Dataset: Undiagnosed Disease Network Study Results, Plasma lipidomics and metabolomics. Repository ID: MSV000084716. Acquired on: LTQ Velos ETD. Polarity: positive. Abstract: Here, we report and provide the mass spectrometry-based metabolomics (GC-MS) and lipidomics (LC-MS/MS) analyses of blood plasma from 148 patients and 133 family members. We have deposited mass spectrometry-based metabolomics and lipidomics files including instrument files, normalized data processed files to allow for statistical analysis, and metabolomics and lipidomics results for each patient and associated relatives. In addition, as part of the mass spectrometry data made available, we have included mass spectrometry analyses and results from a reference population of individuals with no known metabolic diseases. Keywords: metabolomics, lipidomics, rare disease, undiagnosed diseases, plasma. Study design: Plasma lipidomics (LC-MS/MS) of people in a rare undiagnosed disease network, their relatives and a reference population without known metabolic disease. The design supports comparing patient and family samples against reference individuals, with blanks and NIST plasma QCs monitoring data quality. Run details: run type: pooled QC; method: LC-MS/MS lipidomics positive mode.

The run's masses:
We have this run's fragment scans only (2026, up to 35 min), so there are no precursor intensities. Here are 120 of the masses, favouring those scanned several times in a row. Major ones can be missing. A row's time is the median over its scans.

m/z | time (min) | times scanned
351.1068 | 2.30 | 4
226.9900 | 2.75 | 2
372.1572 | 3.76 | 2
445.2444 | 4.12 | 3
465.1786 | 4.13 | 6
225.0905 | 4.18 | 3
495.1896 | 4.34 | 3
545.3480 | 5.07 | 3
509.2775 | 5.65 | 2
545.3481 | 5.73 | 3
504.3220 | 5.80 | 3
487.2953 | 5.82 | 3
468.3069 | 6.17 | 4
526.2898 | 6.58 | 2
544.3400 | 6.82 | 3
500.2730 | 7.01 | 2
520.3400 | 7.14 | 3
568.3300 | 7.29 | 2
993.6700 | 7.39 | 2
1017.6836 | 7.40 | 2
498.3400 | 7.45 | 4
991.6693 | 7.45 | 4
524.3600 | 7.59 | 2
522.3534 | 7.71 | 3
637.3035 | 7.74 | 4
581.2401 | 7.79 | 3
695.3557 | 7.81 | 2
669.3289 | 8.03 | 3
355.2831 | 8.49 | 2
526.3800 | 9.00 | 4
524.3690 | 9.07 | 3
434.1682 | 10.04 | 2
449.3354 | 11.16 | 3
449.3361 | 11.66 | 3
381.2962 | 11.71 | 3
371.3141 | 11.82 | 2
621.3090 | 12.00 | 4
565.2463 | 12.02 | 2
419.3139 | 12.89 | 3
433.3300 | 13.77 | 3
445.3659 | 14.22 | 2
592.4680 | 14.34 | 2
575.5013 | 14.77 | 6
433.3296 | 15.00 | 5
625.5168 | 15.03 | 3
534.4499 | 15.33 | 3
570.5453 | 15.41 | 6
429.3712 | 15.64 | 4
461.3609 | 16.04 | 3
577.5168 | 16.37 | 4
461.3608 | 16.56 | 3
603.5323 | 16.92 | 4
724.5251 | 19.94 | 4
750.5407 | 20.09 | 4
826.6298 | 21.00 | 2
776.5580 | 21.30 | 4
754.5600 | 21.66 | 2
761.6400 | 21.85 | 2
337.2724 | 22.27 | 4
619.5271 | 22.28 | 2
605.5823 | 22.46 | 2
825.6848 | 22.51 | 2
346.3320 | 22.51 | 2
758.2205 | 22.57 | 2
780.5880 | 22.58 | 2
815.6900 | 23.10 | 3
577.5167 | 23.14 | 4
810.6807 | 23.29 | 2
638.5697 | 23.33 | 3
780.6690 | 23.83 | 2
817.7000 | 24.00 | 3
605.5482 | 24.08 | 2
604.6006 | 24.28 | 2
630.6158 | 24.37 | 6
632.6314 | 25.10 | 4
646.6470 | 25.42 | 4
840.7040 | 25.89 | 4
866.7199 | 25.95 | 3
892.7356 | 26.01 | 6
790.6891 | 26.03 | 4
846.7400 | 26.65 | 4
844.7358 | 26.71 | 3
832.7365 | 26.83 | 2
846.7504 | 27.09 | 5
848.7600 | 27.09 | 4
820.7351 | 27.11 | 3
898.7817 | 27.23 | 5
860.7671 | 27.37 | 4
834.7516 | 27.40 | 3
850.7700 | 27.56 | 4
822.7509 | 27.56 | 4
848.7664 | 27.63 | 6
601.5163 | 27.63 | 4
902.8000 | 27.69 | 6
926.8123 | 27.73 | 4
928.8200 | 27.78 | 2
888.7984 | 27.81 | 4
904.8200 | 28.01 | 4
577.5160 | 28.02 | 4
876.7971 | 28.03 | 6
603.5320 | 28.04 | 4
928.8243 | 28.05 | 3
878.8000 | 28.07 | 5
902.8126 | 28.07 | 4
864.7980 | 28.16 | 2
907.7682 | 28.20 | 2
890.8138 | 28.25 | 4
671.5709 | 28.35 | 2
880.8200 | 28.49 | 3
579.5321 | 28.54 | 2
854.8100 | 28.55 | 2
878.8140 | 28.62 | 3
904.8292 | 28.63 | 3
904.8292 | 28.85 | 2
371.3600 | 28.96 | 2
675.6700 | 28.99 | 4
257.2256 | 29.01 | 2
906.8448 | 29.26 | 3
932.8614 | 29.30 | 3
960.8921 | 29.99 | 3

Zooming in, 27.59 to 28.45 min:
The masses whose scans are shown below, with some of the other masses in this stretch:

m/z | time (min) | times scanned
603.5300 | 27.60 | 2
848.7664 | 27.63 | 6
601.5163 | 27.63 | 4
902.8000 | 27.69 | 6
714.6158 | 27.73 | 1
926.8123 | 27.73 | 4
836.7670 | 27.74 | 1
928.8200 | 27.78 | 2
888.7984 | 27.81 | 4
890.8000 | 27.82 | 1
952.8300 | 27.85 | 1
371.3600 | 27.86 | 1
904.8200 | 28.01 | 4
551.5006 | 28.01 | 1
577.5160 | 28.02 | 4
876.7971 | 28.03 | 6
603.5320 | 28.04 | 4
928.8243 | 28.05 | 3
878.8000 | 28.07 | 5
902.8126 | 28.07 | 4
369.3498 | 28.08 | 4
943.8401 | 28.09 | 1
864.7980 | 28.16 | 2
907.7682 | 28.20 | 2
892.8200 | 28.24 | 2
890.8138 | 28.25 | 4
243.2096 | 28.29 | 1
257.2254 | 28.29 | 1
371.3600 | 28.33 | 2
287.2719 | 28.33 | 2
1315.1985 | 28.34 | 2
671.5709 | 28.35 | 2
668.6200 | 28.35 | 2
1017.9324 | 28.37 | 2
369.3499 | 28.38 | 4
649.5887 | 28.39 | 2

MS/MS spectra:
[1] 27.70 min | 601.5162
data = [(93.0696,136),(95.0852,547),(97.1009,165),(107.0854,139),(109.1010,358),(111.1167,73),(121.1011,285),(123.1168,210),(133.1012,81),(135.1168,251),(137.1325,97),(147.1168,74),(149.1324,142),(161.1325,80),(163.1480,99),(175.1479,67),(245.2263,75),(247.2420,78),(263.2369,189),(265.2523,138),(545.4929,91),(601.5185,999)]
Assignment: Assigned ions: 121.1011 C9H13+, 109.1010 C8H13+, 95.0852 C7H11+. Best ion formula, uncertain: C39H69O4+.

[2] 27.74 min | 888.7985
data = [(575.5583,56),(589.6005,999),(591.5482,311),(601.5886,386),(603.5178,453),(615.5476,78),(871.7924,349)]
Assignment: Ion formula C56H106NO6+; adduct and structure open. This scan alone may not settle the call.

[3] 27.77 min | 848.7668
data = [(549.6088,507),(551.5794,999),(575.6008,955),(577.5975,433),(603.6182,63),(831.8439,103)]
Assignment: Ion formula C53H102NO6+; adduct and structure open. This scan alone may not settle the call.

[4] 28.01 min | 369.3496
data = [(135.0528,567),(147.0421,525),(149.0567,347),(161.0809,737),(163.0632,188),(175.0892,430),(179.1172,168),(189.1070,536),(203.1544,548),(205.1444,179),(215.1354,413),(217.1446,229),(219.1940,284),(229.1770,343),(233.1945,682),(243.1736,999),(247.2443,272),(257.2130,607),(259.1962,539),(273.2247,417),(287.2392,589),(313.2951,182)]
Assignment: Ion formula C27H45+; adduct and structure open. This scan alone may not settle the call. Some main peaks are unassigned, so the spectrum may be mixed.

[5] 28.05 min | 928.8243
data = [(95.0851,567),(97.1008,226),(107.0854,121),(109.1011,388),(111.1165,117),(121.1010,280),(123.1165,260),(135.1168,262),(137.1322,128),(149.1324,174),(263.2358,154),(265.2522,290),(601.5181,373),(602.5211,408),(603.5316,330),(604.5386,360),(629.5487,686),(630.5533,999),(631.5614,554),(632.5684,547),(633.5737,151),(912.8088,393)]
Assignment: Low-mass fragments fit 135.1168 C10H15+, 123.1165 C9H15+, 121.1010 C9H13+, 109.1011 C8H13+, 95.0851 C7H11+.

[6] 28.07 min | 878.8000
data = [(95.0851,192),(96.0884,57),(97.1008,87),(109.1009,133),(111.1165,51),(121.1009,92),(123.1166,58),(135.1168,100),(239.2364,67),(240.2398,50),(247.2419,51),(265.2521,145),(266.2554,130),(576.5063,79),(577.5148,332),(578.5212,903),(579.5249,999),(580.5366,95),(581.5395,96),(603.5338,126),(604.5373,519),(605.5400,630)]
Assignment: Low-mass fragments fit 135.1168 C10H15+, 121.1009 C9H13+, 109.1009 C8H13+, 97.1008 C7H13+, 95.0851 C7H11+.

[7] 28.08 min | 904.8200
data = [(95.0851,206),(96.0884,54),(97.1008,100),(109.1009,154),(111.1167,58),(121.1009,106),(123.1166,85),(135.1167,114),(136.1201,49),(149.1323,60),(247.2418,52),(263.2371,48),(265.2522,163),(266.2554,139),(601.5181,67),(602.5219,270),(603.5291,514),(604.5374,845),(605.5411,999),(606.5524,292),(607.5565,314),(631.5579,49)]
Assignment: Ion formula C57H108NO6+; adduct and structure open. What was isolated is the M+2 isotope of that ion.

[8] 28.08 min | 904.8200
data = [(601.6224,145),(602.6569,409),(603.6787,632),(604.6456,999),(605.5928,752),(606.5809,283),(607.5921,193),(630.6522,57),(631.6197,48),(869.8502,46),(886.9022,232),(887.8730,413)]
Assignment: Best ion formula, uncertain: C57H108NO6+. What was isolated is the M+2 isotope of that ion.

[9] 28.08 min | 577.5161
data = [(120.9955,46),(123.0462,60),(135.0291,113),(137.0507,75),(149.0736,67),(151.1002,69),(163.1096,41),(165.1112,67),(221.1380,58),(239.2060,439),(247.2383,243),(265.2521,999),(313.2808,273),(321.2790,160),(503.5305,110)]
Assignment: Fragments: 321.2790 C21H37O2+, 265.2521 C18H33O+, 165.1112 C7H17O4+. Best ion formula, uncertain: C37H69O4+.

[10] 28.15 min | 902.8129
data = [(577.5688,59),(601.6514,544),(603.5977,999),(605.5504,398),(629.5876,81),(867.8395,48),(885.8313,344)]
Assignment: Ion formula C57H108NO6+; adduct and structure open. This scan alone may not settle the call.

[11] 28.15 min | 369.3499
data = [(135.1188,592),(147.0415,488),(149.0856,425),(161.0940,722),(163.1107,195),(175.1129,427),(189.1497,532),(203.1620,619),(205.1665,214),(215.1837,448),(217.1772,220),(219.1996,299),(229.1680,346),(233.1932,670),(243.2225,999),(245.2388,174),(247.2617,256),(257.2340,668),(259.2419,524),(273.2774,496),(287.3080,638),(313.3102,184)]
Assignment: Ion formula C27H45+; adduct and structure open. This scan alone may not settle the call. Some main peaks are unassigned, so the spectrum may be mixed.

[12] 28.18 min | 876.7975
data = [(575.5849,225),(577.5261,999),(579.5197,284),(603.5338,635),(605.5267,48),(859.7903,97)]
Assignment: Ion formula C55H106NO6+; adduct and structure open.

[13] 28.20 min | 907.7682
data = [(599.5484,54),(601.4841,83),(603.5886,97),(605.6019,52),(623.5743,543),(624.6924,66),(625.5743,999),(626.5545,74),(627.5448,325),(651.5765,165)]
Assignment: C57H104NaO6+; most likely C57H104O6 as [M+Na]+. No structure assigned. This scan alone may not settle the call.

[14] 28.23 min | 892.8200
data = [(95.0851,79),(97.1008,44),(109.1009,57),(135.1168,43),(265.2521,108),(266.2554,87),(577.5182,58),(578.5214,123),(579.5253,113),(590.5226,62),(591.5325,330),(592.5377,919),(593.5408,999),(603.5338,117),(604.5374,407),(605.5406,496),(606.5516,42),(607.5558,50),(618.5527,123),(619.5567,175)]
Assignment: Best ion formula, uncertain: C56H108NO6+. What was isolated is the M+2 isotope of that ion.

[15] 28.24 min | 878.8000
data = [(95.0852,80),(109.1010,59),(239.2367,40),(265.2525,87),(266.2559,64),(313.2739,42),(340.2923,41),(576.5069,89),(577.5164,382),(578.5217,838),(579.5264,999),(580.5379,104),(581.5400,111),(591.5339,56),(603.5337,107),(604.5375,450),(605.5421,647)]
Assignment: Low-mass fragments fit 109.1010 C8H13+, 95.0852 C7H11+.

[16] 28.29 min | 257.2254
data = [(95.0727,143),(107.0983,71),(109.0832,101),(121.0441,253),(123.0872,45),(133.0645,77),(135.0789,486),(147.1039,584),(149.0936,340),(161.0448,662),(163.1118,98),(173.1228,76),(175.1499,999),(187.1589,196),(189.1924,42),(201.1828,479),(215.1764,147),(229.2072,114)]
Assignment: Ion formula C19H29+; adduct and structure open. This scan alone may not settle the call. Some main peaks are unassigned, so the spectrum may be mixed.

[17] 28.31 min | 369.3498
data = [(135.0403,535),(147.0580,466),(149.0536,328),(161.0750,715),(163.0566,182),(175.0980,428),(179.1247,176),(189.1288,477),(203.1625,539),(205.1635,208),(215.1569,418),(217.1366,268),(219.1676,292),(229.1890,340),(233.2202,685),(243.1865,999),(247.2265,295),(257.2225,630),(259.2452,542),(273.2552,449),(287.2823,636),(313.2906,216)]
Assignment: Best ion formula, uncertain: C27H45+. This scan alone may not settle the call. Some main peaks are unassigned, so the spectrum may be mixed.

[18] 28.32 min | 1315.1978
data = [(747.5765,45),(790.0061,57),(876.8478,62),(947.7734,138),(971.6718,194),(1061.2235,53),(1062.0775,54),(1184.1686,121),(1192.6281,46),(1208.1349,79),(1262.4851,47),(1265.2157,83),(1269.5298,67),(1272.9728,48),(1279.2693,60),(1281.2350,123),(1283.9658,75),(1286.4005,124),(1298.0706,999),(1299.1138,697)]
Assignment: Ion formula C90H156NO4+; adduct and structure open. Another ion of the same compound would help confirm this. Some main peaks are unassigned, so the spectrum may be mixed.

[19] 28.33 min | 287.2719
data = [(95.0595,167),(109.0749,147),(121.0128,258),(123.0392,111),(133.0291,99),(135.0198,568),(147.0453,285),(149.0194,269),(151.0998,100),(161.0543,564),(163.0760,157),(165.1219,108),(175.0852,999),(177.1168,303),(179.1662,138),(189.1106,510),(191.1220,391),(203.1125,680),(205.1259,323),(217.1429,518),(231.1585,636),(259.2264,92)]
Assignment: Ion formula C21H35+; adduct and structure open. This scan alone may not settle the call. Some main peaks are unassigned, so the spectrum may be mixed.

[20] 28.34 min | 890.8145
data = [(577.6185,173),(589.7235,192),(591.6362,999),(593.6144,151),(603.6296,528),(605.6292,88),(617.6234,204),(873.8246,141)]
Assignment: Ion formula C56H108NO6+; adduct and structure open. This scan alone may not settle the call.

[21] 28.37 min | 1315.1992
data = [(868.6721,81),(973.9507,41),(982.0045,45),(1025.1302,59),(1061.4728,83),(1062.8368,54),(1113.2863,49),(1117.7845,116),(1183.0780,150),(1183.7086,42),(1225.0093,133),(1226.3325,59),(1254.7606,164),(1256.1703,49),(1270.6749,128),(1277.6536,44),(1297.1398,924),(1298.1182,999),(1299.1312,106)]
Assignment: Best ion formula, uncertain: C90H156NO4+. Another ion of the same compound would help confirm this.

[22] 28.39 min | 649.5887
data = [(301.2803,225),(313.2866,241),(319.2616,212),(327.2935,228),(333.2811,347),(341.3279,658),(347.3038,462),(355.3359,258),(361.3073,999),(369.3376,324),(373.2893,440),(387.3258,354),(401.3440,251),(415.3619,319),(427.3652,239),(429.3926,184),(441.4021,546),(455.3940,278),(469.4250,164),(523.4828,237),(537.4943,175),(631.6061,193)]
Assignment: Best ion formula, uncertain: C45H77O2+. This scan alone may not settle the call. Some main peaks are unassigned, so the spectrum may be mixed.

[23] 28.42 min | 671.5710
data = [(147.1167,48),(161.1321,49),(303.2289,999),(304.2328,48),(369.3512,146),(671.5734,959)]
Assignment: Fragments: 369.3512 C27H45+, 303.2289 C18H32NaO2+. C45H76O2, [M+Na]+: CE 18:2 or an isomer (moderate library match). Double-bond position and branching are not determined.

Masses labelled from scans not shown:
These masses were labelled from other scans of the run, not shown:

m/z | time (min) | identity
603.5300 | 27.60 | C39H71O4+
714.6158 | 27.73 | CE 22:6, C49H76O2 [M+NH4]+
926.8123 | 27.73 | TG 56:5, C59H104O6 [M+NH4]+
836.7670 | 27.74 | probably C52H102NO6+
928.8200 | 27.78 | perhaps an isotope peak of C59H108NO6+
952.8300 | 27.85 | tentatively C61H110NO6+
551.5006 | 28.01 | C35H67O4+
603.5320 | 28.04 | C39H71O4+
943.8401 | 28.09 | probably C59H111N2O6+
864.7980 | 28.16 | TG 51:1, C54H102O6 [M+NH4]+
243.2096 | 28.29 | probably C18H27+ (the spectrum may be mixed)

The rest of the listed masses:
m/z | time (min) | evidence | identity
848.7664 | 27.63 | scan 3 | probably C53H102NO6+
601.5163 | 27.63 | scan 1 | tentatively C39H69O4+
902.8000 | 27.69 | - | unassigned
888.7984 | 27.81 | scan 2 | probably C56H106NO6+
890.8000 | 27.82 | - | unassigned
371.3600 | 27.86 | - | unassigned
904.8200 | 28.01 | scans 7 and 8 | perhaps an isotope peak of C57H108NO6+
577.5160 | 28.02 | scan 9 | tentatively C37H69O4+
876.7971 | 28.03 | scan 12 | probably C55H106NO6+
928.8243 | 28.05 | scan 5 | unassigned
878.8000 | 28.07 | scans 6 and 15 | unassigned
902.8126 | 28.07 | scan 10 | probably C57H108NO6+
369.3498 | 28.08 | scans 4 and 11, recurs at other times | probably C27H45+ (the spectrum may be mixed) (perhaps background, or a peak's tail)
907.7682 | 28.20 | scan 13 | probably C57H104O6 [M+Na]+
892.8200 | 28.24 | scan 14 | perhaps an isotope peak of C56H108NO6+
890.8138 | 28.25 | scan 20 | probably C56H108NO6+
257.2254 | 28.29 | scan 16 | probably C19H29+ (the spectrum may be mixed)
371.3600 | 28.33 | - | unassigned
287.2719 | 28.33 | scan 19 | probably C21H35+ (the spectrum may be mixed)
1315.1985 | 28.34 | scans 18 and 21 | probably C90H156NO4+ (the spectrum may be mixed)
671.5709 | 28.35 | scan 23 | tentatively CE 18:2 or an isomer, C45H76O2 [M+Na]+
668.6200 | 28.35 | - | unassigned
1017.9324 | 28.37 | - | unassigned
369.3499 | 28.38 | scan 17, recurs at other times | tentatively C27H45+ (the spectrum may be mixed) (perhaps background, or a peak's tail)
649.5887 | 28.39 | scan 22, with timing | probably [M+H]+ of the molecule that gives 671.5709 (tentatively CE 18:2 or an isomer)

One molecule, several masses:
- At 28.35 min, 2 masses probably come from one molecule, tentatively CE 18:2 or an isomer (C45H76O2): 671.5709 [M+Na]+ and 649.5887 [M+H]+.